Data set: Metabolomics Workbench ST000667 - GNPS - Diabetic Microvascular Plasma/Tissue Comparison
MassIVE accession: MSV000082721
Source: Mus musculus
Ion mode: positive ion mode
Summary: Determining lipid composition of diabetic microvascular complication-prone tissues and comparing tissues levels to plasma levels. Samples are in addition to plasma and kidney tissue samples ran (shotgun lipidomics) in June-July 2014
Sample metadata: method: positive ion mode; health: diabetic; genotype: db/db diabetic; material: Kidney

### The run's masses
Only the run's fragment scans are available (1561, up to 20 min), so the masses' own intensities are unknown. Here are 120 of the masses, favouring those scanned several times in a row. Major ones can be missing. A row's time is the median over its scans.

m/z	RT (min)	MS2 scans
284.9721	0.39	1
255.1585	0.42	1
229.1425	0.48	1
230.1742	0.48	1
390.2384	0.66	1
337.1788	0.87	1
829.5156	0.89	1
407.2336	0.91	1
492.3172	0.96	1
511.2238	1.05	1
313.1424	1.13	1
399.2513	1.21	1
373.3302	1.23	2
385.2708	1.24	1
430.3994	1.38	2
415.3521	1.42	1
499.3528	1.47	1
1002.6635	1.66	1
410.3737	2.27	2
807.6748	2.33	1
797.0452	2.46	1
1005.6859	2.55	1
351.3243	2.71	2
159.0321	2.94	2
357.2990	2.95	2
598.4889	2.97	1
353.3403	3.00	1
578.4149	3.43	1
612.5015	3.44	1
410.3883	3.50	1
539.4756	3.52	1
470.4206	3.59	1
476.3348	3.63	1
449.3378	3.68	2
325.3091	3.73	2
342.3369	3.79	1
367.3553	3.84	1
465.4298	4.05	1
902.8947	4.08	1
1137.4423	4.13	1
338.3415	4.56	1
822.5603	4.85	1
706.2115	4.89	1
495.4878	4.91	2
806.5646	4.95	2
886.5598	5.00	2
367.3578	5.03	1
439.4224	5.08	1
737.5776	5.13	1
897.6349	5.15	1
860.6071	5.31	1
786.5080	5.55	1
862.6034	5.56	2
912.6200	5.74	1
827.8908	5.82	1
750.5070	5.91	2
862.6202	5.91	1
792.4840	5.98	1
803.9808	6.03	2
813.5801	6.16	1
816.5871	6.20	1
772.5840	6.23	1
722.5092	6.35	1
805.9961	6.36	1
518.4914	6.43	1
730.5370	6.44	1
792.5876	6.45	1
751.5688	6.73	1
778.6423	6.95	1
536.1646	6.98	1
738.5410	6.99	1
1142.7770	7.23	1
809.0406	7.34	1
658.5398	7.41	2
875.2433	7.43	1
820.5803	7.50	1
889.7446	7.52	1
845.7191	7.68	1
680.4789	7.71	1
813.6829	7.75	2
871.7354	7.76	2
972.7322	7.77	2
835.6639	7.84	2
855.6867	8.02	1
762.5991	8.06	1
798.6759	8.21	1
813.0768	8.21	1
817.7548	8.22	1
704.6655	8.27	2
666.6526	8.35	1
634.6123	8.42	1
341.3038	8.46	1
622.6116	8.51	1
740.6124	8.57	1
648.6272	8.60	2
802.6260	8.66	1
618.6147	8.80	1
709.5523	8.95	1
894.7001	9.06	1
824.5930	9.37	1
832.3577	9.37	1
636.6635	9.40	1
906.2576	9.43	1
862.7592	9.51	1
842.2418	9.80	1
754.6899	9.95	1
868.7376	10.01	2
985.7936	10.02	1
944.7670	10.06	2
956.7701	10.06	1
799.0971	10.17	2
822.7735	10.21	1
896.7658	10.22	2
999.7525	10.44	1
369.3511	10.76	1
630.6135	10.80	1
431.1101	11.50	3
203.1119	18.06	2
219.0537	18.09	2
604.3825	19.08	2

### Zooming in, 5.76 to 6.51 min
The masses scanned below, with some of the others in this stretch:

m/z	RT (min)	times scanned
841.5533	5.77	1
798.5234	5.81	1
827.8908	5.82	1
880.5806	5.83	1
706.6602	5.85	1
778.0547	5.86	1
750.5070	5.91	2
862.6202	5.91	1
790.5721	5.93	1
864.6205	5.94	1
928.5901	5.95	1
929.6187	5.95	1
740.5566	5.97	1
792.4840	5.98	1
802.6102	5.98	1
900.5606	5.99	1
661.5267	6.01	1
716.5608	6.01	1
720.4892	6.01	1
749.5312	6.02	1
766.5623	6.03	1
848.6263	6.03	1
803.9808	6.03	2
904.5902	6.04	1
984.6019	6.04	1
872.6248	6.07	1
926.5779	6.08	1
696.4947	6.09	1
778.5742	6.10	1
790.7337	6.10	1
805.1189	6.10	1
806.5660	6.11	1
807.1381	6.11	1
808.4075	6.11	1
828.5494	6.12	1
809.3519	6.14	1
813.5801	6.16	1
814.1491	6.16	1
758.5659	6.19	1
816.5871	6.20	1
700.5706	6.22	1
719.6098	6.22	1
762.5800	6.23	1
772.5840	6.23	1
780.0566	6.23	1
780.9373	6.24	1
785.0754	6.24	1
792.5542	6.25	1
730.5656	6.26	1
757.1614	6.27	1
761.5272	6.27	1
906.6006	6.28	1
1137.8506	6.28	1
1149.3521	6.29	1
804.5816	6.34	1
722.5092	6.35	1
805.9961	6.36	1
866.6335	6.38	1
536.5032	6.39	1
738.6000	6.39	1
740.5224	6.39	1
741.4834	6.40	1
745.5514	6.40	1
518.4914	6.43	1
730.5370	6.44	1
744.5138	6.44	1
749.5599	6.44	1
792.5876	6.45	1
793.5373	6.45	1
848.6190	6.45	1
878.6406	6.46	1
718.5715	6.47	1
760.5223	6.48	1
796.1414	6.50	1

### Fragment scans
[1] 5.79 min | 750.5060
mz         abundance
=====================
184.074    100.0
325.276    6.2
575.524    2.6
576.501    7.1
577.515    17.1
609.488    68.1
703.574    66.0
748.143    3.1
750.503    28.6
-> Ion formula probably C42H73NO8P+.
Peaks:
- 184.074 C5H15NO4P+
- 325.276 C20H37O3+
- 576.501 C36H66NO4+
- 609.488 C40H65O4+
- 750.503 C42H73NO8P+ (precursor)

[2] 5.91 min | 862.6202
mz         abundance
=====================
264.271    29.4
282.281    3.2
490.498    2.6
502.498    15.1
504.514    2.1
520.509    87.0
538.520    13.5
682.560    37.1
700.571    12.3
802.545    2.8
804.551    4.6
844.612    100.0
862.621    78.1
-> A weak lead: Hex2Cer 34:1;O2, C46H87NO13, [M+H]+.
Peaks:
- 264.271 C18H34N+
- 502.498 C34H64NO+
- 520.509 C34H66NO2+
- 538.520 C34H68NO3+
- 682.560 C40H76NO7+
- 700.571 C40H78NO8+
- 804.551 C42H78NO13+
- 844.612 C46H86NO12+
- 862.621 C46H88NO13+ (precursor)

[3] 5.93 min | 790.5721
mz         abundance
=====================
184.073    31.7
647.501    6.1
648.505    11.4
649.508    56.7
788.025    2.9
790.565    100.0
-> [M+H]+ of PC O-38:7, C46H80NO7P (rule-based lipid annotation).
Peaks:
- 184.073 C5H15NO4P+

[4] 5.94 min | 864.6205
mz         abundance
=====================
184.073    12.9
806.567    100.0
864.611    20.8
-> A weak lead: Hex2Cer 34:1;O2, C46H87NO13, [M+H]+. What was isolated is the M+2 isotope of that ion.

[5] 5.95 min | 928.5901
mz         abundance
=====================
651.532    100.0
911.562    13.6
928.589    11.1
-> A weak lead: PI 40:6, C49H83O13P, [M+NH4]+.
Peaks:
- 911.562 C49H84O13P+
- 928.589 C49H87NO13P+ (precursor)

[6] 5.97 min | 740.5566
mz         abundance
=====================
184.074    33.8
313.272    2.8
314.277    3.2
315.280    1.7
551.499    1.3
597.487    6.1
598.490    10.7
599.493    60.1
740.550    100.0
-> Level 3: PC O-34:4 | C42H78NO7P | [M+H]+. Only the total of carbons and double bonds is known.
Peaks:
- 184.074 C5H15NO4P+
- 313.272 C19H37O3+

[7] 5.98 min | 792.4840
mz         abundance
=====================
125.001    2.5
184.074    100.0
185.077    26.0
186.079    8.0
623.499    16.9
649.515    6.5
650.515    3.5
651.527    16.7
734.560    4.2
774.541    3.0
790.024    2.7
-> Probably PS 37:7, C43H70NO10P, as [M+H]+.
Peaks:
- 184.074 C5H15NO4P+
- 651.527 C42H69NO4+•

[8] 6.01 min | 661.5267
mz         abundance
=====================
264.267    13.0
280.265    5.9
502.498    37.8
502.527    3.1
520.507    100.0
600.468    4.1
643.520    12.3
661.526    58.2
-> Probably PE-Cer 34:1;O2, C36H73N2O6P, as [M+H]+.
Peaks:
- 280.265 C18H34NO+
- 502.498 C34H64NO+
- 520.507 C34H66NO2+
- 643.520 C36H72N2O5P+
- 661.526 C36H74N2O6P+ (precursor)

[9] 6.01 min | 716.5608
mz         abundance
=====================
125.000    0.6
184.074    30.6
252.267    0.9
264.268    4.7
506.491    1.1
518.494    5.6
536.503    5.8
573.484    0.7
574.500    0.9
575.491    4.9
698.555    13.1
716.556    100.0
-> ether phosphatidylcholine; PC O-32:2; C40H78NO7P; [M+H]+. Sum composition; the individual chains are not resolved.
Peaks:
- 184.074 C5H15NO4P+
- 264.268 C18H34N+
- 518.494 C34H64NO2+
- 536.503 C34H66NO3+
- 716.556 C40H79NO7P+ (precursor)

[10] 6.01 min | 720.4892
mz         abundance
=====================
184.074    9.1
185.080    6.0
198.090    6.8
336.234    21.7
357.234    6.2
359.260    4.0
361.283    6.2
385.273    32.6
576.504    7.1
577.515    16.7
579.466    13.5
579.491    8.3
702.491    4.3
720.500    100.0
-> Formula candidates: C39H72NNaO7P+, score 0.15. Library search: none.

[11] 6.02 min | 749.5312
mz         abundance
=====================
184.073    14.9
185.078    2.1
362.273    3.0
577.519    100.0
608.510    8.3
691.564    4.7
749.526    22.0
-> Ion formula C40H78O10P+; adduct and structure open.
Peaks:
- 577.519 C37H69O4+
- 749.526 C40H78O10P+ (precursor)

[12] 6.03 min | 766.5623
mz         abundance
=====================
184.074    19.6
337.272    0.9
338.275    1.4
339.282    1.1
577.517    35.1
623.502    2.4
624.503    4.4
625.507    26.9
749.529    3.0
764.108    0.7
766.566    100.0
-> Ion formula C40H81NO10P+; adduct and structure open. Class: Glycerophospholipids.
Peaks:
- 184.074 C5H15NO4P+
- 577.517 C37H69O4+
- 623.502 C34H72O7P+
- 625.507 C37H69O7+
- 749.529 C40H78O10P+
- 766.566 C40H81NO10P+ (precursor)

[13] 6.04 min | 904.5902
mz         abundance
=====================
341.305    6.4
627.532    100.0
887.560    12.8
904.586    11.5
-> C47H87NO13P+; most likely C47H83O13P as [M+NH4]+. No structure assigned.
Peaks:
- 341.305 C21H41O3+
- 887.560 C47H84O13P+
- 904.586 C47H87NO13P+ (precursor)

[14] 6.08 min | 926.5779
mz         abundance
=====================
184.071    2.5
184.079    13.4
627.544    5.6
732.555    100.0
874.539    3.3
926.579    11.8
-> Ion formula probably C47H86NNaO13P+. Another ion of the same compound would help confirm this.

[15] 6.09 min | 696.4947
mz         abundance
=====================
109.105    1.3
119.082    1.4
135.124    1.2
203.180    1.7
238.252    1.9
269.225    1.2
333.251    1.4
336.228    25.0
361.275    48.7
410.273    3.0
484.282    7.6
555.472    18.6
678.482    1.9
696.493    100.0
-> A weak lead: PE O-34:5, C39H70NO7P, [M+H]+.
Peaks:
- 336.228 C16H35NO4P+
- 361.275 C23H37O3+
- 484.282 C25H43NO6P+
- 696.493 C39H71NO7P+ (precursor)

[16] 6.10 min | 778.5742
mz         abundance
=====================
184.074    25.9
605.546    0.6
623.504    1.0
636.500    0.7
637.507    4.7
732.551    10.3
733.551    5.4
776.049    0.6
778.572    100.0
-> The ion is best explained as C45H81NO7P+.
Peaks:
- 184.074 C5H15NO4P+
- 732.551 C44H77O6P+•
- 733.551 C44H78O6P+
- 778.572 C45H81NO7P+ (precursor)

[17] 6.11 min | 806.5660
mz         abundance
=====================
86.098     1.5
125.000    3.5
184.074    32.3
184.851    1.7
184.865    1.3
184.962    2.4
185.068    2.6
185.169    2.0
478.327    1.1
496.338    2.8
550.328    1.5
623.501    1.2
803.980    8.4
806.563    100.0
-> PC 38:6, C46H80NO8P, [M+H]+; phosphatidylcholine by its class-specific fragments. Only the total of carbons and double bonds is known.
Peaks:
- 125.000 C2H6O4P+
- 184.074 C5H15NO4P+
- 496.338 C24H51NO7P+
- 550.328 C30H49NO6P+
- 806.563 C46H81NO8P+ (precursor)

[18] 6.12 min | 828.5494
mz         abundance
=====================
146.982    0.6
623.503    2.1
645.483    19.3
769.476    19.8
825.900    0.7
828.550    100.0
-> Comes out with scan 17, and together they fit one molecule, C46H80NO8P, as [M+H]+ there and [M+Na]+ here. So this ion is probably C46H80NNaO8P+.
Peaks:
- 769.476 C43H71NaO8P+
- 828.550 C46H80NNaO8P+ (precursor)

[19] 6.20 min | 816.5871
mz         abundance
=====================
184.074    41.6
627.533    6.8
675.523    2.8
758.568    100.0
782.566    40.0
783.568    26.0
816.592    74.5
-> C48H83NO7P+; most likely C48H82NO7P as [M+H]+. No structure assigned. A better scan would help confirm this.
Peaks:
- 184.074 C5H15NO4P+
- 627.533 C41H71O4+
- 758.568 C46H79O6P+•
- 782.566 C48H79O6P+•
- 816.592 C48H83NO7P+ (precursor)

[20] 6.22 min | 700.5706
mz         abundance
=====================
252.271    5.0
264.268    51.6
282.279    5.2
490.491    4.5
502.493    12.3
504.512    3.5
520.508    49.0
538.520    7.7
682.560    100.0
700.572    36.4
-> [M+H]+ of HexCer 18:1;O2/16:0, C40H77NO8 (rule-based lipid annotation).
Peaks:
- 252.271 C17H34N+
- 264.268 C18H34N+
- 282.279 C18H36NO+
- 520.508 C34H66NO2+
- 538.520 C34H68NO3+
- 682.560 C40H76NO7+
- 700.572 C40H78NO8+ (precursor)

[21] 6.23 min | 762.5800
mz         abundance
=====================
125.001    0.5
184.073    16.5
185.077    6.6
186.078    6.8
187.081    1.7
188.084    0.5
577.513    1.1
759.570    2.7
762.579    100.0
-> Ion formula probably C43H82NNaO6P+. Another ion of the same compound would help confirm this.

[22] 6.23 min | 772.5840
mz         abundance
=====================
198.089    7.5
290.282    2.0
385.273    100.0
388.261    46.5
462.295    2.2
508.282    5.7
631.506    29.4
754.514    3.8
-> Ion formula probably C43H83NO8P+.
Peaks:
- 198.089 C6H17NO4P+
- 388.261 C20H39NO4P+
- 631.506 C36H72O6P+

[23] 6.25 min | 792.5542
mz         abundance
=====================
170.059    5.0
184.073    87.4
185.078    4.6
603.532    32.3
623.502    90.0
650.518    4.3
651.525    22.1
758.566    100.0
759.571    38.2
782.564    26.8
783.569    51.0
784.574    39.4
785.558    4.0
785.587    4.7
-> Precursor ion composition C45H79NO8P+; no structure assigned.
Peaks:
- 170.059 C4H13NO4P+
- 184.073 C5H15NO4P+
- 603.532 C39H71O4+
- 650.518 C42H68NO4+

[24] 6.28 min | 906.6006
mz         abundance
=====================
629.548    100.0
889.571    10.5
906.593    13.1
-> A weak lead: PI 38:3, C47H85O13P, [M+NH4]+.
Peaks:
- 629.548 C41H73O4+

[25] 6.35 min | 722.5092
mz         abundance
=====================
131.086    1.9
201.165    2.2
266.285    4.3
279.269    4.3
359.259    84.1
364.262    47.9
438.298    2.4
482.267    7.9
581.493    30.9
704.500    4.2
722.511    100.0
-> C41H73NO7P+; most likely C41H72NO7P as [M+H]+. No structure assigned.
Peaks:
- 266.285 C18H36N+
- 279.269 C19H35O+
- 359.259 C23H35O3+
- 482.267 C25H41NO6P+
- 581.493 C39H65O3+
- 704.500 C41H71NO6P+
- 722.511 C41H73NO7P+ (precursor)

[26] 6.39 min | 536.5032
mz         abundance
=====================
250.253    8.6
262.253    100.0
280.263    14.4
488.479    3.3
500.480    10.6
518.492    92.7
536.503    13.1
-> C34H66NO3+; most likely C34H65NO3 as [M+H]+. No structure assigned.
Peaks:
- 250.253 C17H32N+
- 262.253 C18H32N+
- 280.263 C18H34NO+
- 500.480 C34H62NO+
- 518.492 C34H64NO2+
- 536.503 C34H66NO3+ (precursor)

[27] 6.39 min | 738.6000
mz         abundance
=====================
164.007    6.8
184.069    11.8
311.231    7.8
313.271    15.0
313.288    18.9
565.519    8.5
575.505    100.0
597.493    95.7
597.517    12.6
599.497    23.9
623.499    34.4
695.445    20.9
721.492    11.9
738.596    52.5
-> Ion formula probably C47H80NO5+.
Peaks:
- 313.288 C23H37+
- 565.519 C36H69O4+
- 575.505 C37H67O4+
- 597.493 C39H65O4+
- 597.517 C39H67NO3+•
- 738.596 C47H80NO5+ (precursor)

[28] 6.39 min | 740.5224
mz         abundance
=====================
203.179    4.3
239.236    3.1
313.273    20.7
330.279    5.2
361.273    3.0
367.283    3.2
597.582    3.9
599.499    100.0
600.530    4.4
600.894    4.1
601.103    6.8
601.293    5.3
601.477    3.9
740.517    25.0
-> phosphatidylethanolamine; PE 36:4; C41H74NO8P; [M+H]+.
Peaks:
- 203.179 C15H23+
- 313.273 C19H37O3+
- 330.279 C22H36NO+
- 740.517 C41H75NO8P+ (precursor)

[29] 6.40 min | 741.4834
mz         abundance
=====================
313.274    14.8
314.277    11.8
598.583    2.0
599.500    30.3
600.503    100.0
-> Ion formula probably C42H71NaO7P+. Another ion of the same compound would help confirm this.
Peaks:
- 313.274 C19H37O3+

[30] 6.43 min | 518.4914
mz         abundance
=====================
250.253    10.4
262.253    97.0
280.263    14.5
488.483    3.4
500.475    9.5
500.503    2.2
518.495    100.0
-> Elutes with scan 26, and together they fit one molecule, C34H65NO3, as [M+H]+ there and [M+H-H2O]+ here. The ion is then C34H64NO2+.
Peaks:
- 250.253 C17H32N+
- 262.253 C18H32N+
- 280.263 C18H34NO+
- 518.495 C34H64NO2+ (precursor)

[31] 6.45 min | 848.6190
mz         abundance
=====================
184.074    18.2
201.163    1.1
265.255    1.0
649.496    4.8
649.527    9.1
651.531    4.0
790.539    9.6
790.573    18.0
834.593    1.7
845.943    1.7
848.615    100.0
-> The ion is best explained as C49H87NO8P+.
Peaks:
- 184.074 C5H15NO4P+
- 201.163 C15H21+
- 649.496 C39H70O5P+
- 790.539 C45H77NO8P+
- 790.573 C46H81NO7P+
- 848.615 C49H87NO8P+ (precursor)

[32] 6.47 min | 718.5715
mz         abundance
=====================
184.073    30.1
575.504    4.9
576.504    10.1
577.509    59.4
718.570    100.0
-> Level 3: PC O-32:1 | C40H80NO7P | [M+H]+.
Peaks:
- 184.073 C5H15NO4P+
- 575.504 C37H67O4+
- 718.570 C40H81NO7P+ (precursor)

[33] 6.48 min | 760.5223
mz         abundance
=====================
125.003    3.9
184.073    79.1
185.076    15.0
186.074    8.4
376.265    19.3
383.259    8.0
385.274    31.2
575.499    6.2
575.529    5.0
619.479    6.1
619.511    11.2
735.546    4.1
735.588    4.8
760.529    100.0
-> Ion formula C44H75NO7P+; adduct and structure open. Class: Glycerophospholipids.
Peaks:
- 184.073 C5H15NO4P+
- 376.265 C26H34NO+
- 619.511 C42H67O3+
- 760.529 C44H75NO7P+ (precursor)

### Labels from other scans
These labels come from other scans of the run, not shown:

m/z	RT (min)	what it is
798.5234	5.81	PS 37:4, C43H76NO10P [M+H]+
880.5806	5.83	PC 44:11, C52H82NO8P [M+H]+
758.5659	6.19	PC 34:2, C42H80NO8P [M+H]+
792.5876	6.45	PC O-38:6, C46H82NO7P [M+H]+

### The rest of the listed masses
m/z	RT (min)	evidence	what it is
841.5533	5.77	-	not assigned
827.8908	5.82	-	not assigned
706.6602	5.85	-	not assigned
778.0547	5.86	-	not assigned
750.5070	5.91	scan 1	tentatively C42H73NO8P+
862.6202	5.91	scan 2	tentatively Hex2Cer 34:1;O2, C46H87NO13 [M+H]+
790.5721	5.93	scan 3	PC O-38:7, C46H80NO7P [M+H]+
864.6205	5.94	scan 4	perhaps an isotope peak of C46H88NO13+
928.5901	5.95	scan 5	tentatively PI 40:6, C49H83O13P [M+NH4]+
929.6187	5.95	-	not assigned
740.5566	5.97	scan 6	PC O-34:4, C42H78NO7P [M+H]+
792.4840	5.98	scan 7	likely PS 37:7, C43H70NO10P [M+H]+
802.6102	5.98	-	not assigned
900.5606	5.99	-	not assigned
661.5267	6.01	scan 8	likely PE-Cer 34:1;O2, C36H73N2O6P [M+H]+
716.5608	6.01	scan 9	PC O-32:2, C40H78NO7P [M+H]+
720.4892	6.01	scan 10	not assigned
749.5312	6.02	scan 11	C40H78O10P+
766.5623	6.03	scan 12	C40H81NO10P+
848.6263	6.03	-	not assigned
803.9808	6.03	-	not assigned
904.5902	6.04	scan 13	probably C47H83O13P [M+NH4]+
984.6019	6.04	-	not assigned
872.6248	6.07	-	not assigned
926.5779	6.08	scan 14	tentatively C47H86NNaO13P+
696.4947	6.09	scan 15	tentatively PE O-34:5, C39H70NO7P [M+H]+
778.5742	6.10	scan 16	C45H81NO7P+
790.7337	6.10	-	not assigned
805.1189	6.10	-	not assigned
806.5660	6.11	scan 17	PC 38:6, C46H80NO8P [M+H]+
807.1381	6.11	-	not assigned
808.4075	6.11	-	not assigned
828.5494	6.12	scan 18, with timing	probably [M+Na]+ of the molecule that gives 806.5660 (PC 38:6)
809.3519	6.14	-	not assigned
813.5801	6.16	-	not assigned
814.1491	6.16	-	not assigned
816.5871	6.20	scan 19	probably C48H82NO7P [M+H]+
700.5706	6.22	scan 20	HexCer 18:1;O2/16:0, C40H77NO8 [M+H]+
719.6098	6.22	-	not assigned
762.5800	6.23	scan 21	tentatively C43H82NNaO6P+
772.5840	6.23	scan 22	tentatively C43H83NO8P+
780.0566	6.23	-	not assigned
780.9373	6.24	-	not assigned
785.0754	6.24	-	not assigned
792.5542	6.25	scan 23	C45H79NO8P+
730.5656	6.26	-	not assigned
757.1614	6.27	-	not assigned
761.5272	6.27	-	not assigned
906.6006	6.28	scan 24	tentatively PI 38:3, C47H85O13P [M+NH4]+
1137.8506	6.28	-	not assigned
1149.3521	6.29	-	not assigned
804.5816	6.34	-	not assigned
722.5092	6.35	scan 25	probably C41H72NO7P [M+H]+
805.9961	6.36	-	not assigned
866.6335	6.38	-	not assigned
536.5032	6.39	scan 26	probably C34H65NO3 [M+H]+
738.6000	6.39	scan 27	tentatively C47H80NO5+
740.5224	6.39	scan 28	PE 36:4, C41H74NO8P [M+H]+
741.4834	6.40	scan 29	tentatively C42H71NaO7P+
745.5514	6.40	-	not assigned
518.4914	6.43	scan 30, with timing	probably [M+H-H2O]+ of the molecule that gives 536.5032 (C34H65NO3)
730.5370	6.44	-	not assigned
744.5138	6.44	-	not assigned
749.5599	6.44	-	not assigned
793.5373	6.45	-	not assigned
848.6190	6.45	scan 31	C49H87NO8P+
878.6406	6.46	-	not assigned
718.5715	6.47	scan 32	PC O-32:1, C40H80NO7P [M+H]+
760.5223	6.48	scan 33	C44H75NO7P+
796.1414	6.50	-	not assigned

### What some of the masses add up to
- At 6.11 min, 2 masses probably come from one molecule, PC 38:6 (C46H80NO8P): 806.5660 [M+H]+ and 828.5494 [M+Na]+.
- At 6.39 min, 2 masses probably come from one molecule, C34H65NO3: 536.5032 [M+H]+ and 518.4914 [M+H-H2O]+.